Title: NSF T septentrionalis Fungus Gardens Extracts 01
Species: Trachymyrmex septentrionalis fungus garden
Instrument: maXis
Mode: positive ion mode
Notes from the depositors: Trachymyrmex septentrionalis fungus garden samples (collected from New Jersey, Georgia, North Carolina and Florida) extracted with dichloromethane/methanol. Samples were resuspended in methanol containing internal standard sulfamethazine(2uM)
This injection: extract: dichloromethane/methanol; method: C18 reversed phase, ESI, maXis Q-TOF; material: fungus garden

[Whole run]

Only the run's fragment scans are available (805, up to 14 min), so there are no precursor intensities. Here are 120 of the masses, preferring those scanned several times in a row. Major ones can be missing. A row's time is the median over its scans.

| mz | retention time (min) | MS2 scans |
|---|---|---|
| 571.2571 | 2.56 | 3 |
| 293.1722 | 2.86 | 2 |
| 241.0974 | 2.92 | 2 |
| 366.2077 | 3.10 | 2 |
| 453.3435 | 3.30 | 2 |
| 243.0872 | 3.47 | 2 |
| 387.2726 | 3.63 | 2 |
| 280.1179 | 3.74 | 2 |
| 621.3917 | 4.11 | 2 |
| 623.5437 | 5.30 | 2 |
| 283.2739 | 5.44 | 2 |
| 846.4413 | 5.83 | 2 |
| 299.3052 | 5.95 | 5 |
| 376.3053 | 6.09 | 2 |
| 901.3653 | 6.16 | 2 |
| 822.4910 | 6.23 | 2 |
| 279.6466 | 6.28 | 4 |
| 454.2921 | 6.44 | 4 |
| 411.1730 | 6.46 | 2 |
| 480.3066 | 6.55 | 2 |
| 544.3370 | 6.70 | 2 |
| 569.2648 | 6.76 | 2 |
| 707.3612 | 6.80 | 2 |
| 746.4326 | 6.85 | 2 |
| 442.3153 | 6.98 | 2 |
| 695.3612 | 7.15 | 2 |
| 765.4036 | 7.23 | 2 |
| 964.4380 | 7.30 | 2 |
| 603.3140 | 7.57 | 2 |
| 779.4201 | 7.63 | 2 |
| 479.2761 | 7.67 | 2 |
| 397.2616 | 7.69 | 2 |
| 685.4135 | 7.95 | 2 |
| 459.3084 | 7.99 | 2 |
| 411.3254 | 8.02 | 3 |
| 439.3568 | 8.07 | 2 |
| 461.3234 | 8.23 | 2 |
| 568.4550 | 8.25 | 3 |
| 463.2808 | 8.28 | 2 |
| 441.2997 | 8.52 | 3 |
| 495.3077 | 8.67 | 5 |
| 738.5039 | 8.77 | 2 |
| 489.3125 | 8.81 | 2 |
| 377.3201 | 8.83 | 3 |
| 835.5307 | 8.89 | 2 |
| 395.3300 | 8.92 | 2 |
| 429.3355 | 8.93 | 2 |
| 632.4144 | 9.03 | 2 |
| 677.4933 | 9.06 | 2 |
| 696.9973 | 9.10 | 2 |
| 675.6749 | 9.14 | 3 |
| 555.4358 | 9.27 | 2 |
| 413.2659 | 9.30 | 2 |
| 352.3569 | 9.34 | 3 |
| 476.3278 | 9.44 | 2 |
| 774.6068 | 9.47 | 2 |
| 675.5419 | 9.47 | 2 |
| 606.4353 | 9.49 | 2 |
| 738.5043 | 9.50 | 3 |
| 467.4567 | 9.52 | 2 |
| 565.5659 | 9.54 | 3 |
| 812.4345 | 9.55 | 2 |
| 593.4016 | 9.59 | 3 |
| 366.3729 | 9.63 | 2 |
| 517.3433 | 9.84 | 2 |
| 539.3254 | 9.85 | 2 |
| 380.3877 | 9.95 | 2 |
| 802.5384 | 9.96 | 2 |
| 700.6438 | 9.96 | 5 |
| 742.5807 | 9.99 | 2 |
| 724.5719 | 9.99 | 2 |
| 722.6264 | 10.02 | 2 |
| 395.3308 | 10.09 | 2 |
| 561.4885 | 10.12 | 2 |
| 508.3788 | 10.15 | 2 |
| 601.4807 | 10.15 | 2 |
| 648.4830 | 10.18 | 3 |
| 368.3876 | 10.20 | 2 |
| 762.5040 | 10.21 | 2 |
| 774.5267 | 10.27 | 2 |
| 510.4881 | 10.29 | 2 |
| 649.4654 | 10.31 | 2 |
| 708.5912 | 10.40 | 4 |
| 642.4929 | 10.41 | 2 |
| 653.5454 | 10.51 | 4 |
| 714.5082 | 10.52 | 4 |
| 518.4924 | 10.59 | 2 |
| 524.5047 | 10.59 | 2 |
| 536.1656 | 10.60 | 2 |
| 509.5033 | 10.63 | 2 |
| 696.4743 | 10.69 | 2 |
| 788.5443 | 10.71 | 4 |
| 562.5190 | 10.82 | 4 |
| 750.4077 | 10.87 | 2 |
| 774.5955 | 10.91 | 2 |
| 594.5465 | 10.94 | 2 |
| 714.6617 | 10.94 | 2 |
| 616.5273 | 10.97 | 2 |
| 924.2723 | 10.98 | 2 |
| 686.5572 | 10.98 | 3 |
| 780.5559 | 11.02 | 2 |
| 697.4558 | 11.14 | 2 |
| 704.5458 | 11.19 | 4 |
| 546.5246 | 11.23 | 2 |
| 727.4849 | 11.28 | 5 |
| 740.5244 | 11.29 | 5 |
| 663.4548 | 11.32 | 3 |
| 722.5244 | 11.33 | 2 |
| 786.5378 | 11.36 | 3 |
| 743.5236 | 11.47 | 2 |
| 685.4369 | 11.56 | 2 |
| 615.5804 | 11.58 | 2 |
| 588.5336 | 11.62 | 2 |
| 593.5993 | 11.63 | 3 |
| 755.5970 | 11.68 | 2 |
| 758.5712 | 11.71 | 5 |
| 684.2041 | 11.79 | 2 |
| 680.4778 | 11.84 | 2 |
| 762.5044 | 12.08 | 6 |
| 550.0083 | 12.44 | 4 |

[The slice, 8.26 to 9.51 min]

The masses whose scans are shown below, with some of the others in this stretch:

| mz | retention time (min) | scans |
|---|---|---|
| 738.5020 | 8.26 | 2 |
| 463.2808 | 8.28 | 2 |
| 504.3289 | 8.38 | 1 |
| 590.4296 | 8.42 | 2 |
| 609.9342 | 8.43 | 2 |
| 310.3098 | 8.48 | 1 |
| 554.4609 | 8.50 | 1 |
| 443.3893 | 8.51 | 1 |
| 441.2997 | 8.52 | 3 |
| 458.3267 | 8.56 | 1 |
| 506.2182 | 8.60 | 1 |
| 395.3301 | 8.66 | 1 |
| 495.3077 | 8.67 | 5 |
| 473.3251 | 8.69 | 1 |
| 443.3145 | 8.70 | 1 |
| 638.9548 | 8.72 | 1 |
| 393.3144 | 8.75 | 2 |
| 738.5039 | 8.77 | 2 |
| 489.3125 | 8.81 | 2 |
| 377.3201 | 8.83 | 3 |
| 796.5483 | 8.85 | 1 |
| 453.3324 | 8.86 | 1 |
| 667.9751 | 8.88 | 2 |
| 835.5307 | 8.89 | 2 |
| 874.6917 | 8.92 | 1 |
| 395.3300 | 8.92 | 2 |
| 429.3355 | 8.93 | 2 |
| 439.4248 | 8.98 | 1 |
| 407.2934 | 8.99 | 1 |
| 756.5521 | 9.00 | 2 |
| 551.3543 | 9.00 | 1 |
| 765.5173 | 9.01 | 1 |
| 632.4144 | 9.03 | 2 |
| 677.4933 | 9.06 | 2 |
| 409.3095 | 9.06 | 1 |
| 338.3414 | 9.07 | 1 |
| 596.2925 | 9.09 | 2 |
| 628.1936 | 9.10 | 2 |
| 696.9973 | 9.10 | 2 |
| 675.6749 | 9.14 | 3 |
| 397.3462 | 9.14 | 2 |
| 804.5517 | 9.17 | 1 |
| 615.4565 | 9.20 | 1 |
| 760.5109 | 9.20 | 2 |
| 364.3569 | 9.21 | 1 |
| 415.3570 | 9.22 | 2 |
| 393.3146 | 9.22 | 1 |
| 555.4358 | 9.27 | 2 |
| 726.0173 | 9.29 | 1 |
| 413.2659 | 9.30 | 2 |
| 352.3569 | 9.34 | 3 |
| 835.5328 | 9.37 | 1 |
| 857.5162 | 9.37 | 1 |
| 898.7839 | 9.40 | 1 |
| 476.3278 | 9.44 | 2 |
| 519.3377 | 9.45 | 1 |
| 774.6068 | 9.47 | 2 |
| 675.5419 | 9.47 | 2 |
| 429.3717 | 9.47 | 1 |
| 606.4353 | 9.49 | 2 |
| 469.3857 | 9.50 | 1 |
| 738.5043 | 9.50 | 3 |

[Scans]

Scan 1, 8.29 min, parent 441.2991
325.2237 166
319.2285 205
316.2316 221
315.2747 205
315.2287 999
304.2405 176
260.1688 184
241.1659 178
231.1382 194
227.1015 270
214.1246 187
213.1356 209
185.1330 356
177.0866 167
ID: Best ion formula, uncertain: C28H41O4+. Much of the strong signal is not assigned to this ion.

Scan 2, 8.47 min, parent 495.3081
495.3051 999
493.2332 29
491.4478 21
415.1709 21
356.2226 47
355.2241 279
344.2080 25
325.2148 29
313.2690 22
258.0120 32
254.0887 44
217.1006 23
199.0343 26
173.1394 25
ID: C29H44NaO5+; most likely C29H44O5 as [M+Na]+. No structure assigned. This scan alone may not settle the call. (p = 0.73).
Peak formulas, by exact mass:
  217.1006 C17H13+
  355.2241 C21H32NaO3+
  495.3051 C29H44NaO5+ (precursor)

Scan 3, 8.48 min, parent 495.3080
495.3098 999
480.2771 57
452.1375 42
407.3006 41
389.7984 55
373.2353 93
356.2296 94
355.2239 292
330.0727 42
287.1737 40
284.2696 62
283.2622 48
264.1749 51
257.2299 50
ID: Best ion formula, uncertain: C29H44NaO5+. This scan alone may not settle the call.

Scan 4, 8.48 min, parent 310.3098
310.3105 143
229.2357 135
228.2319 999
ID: C20H40NO+; most likely C20H39NO as [M+H]+. No structure assigned. (p = 0.92).
Peak formulas, by exact mass:
  228.2319 C14H30NO+
  310.3105 C20H40NO+ (precursor)
Candidates for C20H39NO [M+H]+, with the chance of each:
  N-cyclohexyltetradecanamide, CCCCCCCCCCCCCC(=O)NC1CCCCC1, p=0.46
  none of these, p=0.54

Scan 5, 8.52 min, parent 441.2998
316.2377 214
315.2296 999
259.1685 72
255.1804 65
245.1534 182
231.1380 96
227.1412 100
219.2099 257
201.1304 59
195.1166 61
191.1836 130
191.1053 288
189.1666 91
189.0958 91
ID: The ion is C28H41O4+. This scan alone may not settle the call.

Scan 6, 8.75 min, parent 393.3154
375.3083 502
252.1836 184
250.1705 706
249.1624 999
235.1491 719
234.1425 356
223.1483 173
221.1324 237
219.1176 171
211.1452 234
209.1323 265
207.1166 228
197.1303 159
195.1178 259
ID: Best ion formula, uncertain: C28H41O+. This scan alone may not settle the call.

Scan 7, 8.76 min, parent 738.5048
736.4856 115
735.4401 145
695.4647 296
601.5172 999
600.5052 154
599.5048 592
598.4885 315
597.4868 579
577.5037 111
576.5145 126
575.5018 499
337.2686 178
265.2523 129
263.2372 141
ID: C41H73NO8P+; most likely C41H72NO8P as [M+H]+. No structure assigned. (p = 0.85). Likely class: Glycerophospholipids.
Peak formulas, by exact mass:
  263.2372 C18H31O+
  265.2523 C18H33O+
  575.5018 C37H67O4+
  576.5145 C40H66NO+
  597.4868 C39H65O4+
  599.5048 C39H67O4+
  601.5172 C39H69O4+
  695.4647 C39H68O8P+

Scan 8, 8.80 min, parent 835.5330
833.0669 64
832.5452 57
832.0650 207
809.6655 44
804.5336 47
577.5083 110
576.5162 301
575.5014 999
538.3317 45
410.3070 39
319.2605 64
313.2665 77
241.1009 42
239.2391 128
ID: C43H80O13P+; most likely C43H79O13P as [M+H]+. No structure assigned. (p = 0.86).
Peak formulas, by exact mass:
  241.1009 C19H13+
  575.5014 C37H67O4+

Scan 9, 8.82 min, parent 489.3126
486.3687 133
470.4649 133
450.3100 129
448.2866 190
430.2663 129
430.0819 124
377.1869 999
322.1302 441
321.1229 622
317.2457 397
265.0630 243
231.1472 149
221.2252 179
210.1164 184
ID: Best ion formula, uncertain: C29H46O4P+.

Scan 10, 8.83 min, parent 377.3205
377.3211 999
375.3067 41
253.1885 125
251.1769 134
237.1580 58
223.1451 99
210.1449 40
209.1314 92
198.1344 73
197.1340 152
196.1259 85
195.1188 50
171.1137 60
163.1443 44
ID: Best ion formula, uncertain: C28H41+. This scan alone may not settle the call.

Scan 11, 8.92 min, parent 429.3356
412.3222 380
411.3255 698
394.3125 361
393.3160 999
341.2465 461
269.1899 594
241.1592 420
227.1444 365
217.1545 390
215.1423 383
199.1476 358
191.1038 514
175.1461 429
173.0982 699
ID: The ion is C28H45O3+. Much of the strong signal is not assigned to this ion.

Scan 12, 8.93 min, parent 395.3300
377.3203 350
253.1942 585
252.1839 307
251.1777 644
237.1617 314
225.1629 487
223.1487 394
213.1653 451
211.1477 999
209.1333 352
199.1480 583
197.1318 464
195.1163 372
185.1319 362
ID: The ion is C28H43O+. (p = 1.00).
Peak formulas, by exact mass:
  185.1319 C14H17+
  195.1163 C15H15+
  197.1318 C15H17+
  199.1480 C15H19+
  209.1333 C16H17+
  211.1477 C16H19+
  223.1487 C17H19+
  225.1629 C17H21+
  253.1942 C19H25+
  377.3203 C28H41+
Candidates for C28H42O [M+H]+, with the chance of each:
  CC(C)C(C)C=CC(C)C1CC=C2C3=C(CCC21C)C1(C)CCC(O)CC1=CC3, p=0.11
  none of these, p=0.89

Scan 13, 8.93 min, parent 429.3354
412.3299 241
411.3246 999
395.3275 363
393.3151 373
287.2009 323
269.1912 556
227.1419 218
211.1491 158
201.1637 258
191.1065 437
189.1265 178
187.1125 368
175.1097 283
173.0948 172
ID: C28H45O3+; most likely C28H44O3 as [M+H]+. No structure assigned. (p = 0.91).
Peak formulas, by exact mass:
  187.1125 C13H15O+
  189.1265 C13H17O+
  191.1065 C12H15O2+
  201.1637 C15H21+
  227.1419 C16H19O+
  287.2009 C19H27O2+
  393.3151 C28H41O+
  411.3246 C28H43O2+

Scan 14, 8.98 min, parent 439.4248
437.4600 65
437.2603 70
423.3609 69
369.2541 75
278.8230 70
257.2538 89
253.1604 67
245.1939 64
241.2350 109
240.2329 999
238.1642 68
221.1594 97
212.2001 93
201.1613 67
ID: C27H55N2O2+; most likely C27H54N2O2 as [M+H]+. No structure assigned. (p = 0.72).
Peak formulas, by exact mass:
  212.2001 C13H26NO+
  240.2329 C15H30NO+
Candidates for C27H54N2O2 [M+H]+, with the chance of each:
  N-[3-(dodecanoylamino)propyl]dodecanamide, CCCCCCCCCCCC(=O)NCCCNC(=O)CCCCCCCCCCC, p=0.35
  none of these, p=0.65

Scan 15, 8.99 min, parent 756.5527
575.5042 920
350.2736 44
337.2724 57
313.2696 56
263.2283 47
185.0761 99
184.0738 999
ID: phosphatidylcholine; PC 34:3; C42H78NO8P; [M+H]+.
Peak formulas, by exact mass:
  184.0738 C5H15NO4P+
  337.2724 C21H37O3+
  575.5042 C37H67O4+

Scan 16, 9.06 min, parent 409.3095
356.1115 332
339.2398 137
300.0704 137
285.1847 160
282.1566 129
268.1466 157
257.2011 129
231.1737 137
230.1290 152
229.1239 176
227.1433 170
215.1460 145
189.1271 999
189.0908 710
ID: Best ion formula, uncertain: C28H41O2+. (p = 0.83).
Peak formulas, by exact mass:
  189.0908 C12H13O2+
  189.1271 C13H17O+
  227.1433 C16H19O+
  230.1290 C15H18O2+•
  231.1737 C16H23O+
  268.1466 C18H20O2+•
  285.1847 C19H25O2+

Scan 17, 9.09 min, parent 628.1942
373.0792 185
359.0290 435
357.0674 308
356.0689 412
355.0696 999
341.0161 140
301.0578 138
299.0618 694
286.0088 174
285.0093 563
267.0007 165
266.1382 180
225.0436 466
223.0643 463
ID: Reads as siloxane background ion. (p = 0.95)

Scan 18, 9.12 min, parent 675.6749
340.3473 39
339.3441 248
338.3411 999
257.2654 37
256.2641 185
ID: The ion is C44H87N2O2+. (p = 0.96).
Peak formulas, by exact mass:
  256.2641 C16H34NO+
  338.3411 C22H44NO+

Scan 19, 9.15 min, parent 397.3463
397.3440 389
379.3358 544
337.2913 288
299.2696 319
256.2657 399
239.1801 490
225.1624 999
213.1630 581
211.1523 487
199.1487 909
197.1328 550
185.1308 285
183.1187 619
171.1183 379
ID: The ion is C28H45O+.

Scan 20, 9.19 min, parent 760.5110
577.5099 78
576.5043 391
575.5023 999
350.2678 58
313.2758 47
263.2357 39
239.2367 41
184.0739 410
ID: phosphatidylserine; PS 34:2; C40H74NO10P; [M+H]+.
Peak formulas, by exact mass:
  239.2367 C16H31O+
  350.2678 C21H36NO3+
  575.5023 C37H67O4+

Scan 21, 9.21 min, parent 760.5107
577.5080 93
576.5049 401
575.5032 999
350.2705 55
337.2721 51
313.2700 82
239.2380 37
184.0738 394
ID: phosphatidylserine; PS 34:2; C40H74NO10P; [M+H]+. Sum composition; the individual chains are not resolved.
Peak formulas, by exact mass:
  337.2721 C21H37O3+
  575.5032 C37H67O4+

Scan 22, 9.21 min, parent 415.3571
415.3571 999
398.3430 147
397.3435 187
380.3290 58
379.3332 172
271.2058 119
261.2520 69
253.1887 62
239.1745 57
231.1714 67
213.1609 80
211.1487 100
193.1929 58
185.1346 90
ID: Best ion formula, uncertain: C28H47O2+.

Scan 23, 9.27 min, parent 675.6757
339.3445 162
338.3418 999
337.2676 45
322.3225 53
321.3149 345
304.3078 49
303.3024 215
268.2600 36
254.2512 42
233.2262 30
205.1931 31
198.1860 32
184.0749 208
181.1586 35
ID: Best ion formula, uncertain: C44H87N2O2+. (p = 0.58).
Peak formulas, by exact mass:
  321.3149 C22H41O+
  338.3418 C22H44NO+

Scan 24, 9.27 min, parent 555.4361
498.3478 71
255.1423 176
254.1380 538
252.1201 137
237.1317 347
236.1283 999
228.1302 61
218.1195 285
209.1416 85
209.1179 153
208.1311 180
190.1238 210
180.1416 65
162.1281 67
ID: C31H59N2O6+; most likely C31H55NO6 as [M+NH4]+. No structure assigned. Another ion of the same compound would help confirm this. (p = 0.73).
Peak formulas, by exact mass:
  162.1281 C11H16N+
  209.1179 C12H17O3+
  236.1283 C13H18NO3+
  254.1380 C13H20NO4+

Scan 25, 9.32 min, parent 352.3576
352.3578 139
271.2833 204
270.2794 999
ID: C23H46NO+; most likely C23H45NO as [M+H]+. No structure assigned. (p = 0.91).
Peak formulas, by exact mass:
  270.2794 C17H36NO+
  352.3578 C23H46NO+ (precursor)
Candidates for C23H45NO [M+H]+, with the chance of each:
  N-cyclohexylheptadecanamide, CCCCCCCCCCCCCCCCC(=O)NC1CCCCC1, p=0.25
  CCCCCCCCCCCCCCCC(=O)N(C)C1CCCCC1 (in silico), p=0.04
  none of these, p=0.71

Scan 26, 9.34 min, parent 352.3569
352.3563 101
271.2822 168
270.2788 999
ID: C23H46NO+; most likely C23H45NO as [M+H]+. No structure assigned. (p = 0.91).
Peak formulas, by exact mass:
  270.2788 C17H36NO+
  352.3563 C23H46NO+ (precursor)
Candidates for C23H45NO [M+H]+, with the chance of each:
  N-cyclohexylheptadecanamide, CCCCCCCCCCCCCCCCC(=O)NC1CCCCC1, p=0.25
  CCCCCCCCCCCCCCCC(=O)N(C)C1CCCCC1 (in silico), p=0.04
  none of these, p=0.71

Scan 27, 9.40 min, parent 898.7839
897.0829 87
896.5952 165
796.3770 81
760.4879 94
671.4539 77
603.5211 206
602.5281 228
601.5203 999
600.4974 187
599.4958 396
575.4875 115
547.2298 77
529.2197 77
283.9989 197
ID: The ion is C57H104NO6+. (p = 1.00).
Peak formulas, by exact mass:
  575.4875 C36H65NO4+•
  601.5203 C39H69O4+
  602.5281 C39H70O4+•
  603.5211 C38H69NO4+•

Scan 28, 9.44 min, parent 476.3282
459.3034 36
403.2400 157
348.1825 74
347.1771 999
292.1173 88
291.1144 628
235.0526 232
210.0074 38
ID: Tentatively bis(2,4-ditert-butylphenyl) hydrogen phosphite, CC(C)(C)c1ccc(OP(O)Oc2ccc(C(C)(C)C)cc2C(C)(C)C)c(C(C)(C)C)c1 (C28H43O3P, [M+NH4]+). (p = 0.57).
Peak formulas, by exact mass:
  235.0526 C12H12O3P+
  291.1144 C16H20O3P+
  347.1771 C20H28O3P+
  403.2400 C24H36O3P+
Candidates for C28H43O3P [M+NH4]+, with the chance of each:
  bis(2,4-ditert-butylphenyl) hydrogen phosphite, CC(C)(C)c1ccc(OP(O)Oc2ccc(C(C)(C)C)cc2C(C)(C)C)c(C(C)(C)C)c1, p=0.57
  none of these, p=0.43

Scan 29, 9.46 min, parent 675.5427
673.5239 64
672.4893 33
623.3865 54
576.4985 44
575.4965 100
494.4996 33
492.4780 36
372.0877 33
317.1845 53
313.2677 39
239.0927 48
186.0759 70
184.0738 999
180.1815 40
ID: SM 32:1;O2, C37H75N2O6P, [M+H]+; sphingomyelin by its class-specific fragments. Sum composition; the individual chains are not resolved.
Peak formulas, by exact mass:
  184.0738 C5H15NO4P+

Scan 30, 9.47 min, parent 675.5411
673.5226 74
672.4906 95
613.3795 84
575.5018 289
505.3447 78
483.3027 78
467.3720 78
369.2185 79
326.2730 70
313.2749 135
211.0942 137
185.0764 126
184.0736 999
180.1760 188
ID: SM 32:1;O2, C37H75N2O6P, [M+H]+; sphingomyelin by its class-specific fragments.
Peak formulas, by exact mass:
  184.0736 C5H15NO4P+

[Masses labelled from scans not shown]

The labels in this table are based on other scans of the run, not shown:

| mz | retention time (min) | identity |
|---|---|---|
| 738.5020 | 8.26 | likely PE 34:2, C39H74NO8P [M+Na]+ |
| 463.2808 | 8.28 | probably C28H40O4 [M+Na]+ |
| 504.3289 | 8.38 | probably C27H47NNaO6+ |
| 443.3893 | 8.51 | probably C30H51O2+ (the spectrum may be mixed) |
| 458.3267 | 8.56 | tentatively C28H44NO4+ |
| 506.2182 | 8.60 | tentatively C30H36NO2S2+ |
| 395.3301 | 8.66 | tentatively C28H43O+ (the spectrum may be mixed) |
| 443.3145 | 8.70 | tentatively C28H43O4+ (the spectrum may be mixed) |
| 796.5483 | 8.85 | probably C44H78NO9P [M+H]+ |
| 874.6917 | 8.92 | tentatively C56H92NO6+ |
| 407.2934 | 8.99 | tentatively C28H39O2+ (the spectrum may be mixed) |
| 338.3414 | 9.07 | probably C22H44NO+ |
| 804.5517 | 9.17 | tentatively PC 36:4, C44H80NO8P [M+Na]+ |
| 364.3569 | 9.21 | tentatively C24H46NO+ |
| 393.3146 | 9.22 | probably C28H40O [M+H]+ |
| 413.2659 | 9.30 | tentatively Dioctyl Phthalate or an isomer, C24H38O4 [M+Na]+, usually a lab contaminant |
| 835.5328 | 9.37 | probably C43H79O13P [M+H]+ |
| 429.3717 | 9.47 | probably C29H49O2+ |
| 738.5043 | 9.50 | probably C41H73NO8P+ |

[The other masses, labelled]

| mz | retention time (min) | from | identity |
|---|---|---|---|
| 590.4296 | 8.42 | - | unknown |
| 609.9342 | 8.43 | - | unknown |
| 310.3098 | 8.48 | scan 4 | probably C20H39NO [M+H]+ |
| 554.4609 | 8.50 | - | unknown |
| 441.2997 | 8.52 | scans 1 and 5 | tentatively C28H41O4+ (the spectrum may be mixed) |
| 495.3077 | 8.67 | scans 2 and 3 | probably C29H44O5 [M+Na]+ |
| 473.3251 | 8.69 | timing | probably [M+H]+ of the molecule that gives 495.3077 (C29H44O5) |
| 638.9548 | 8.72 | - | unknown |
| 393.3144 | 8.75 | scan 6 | tentatively C28H41O+ |
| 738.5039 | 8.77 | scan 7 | probably C41H72NO8P [M+H]+ |
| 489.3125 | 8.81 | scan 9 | tentatively C29H46O4P+ |
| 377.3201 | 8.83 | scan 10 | tentatively C28H41+ |
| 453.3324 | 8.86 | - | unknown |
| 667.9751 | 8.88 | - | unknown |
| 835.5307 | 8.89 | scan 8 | probably C43H79O13P [M+H]+ |
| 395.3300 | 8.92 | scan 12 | C28H43O+ |
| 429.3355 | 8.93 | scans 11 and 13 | probably C28H44O3 [M+H]+ |
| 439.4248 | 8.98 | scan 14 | probably C27H54N2O2 [M+H]+ |
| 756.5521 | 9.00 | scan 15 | PC 34:3, C42H78NO8P [M+H]+ |
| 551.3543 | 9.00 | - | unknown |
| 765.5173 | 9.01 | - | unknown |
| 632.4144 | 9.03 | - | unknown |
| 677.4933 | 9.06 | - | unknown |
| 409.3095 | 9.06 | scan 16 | tentatively C28H41O2+ |
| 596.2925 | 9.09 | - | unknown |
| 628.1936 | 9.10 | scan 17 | probably a siloxane background ion |
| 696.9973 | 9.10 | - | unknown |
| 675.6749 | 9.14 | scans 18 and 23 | C44H87N2O2+ |
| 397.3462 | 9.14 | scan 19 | probably C28H45O+ |
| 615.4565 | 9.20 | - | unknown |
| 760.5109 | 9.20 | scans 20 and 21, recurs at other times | PS 34:2, C40H74NO10P [M+H]+ (perhaps background, or a peak's tail) |
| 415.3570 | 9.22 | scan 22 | tentatively C28H47O2+ |
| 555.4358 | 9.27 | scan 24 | probably C31H55NO6 [M+NH4]+ |
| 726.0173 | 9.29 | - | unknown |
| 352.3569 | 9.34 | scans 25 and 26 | probably C23H45NO [M+H]+ |
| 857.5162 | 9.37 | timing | probably [M+Na]+ of the molecule that gives 835.5328 (C43H79O13P) |
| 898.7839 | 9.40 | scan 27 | C57H104NO6+ |
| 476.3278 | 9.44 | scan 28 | tentatively bis(2,4-ditert-butylphenyl) hydrogen phosphite, C28H43O3P [M+NH4]+, usually a lab contaminant |
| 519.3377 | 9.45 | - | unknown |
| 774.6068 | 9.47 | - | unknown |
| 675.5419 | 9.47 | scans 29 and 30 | SM 32:1;O2, C37H75N2O6P [M+H]+ |
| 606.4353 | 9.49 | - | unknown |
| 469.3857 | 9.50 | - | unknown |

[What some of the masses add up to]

- At 8.67 min, 2 masses probably come from one molecule, C29H44O5: 495.3077 [M+Na]+ and 473.3251 [M+H]+.
- At 9.37 min, 2 masses probably come from one molecule, C43H79O13P: 835.5328 [M+H]+ and 857.5162 [M+Na]+.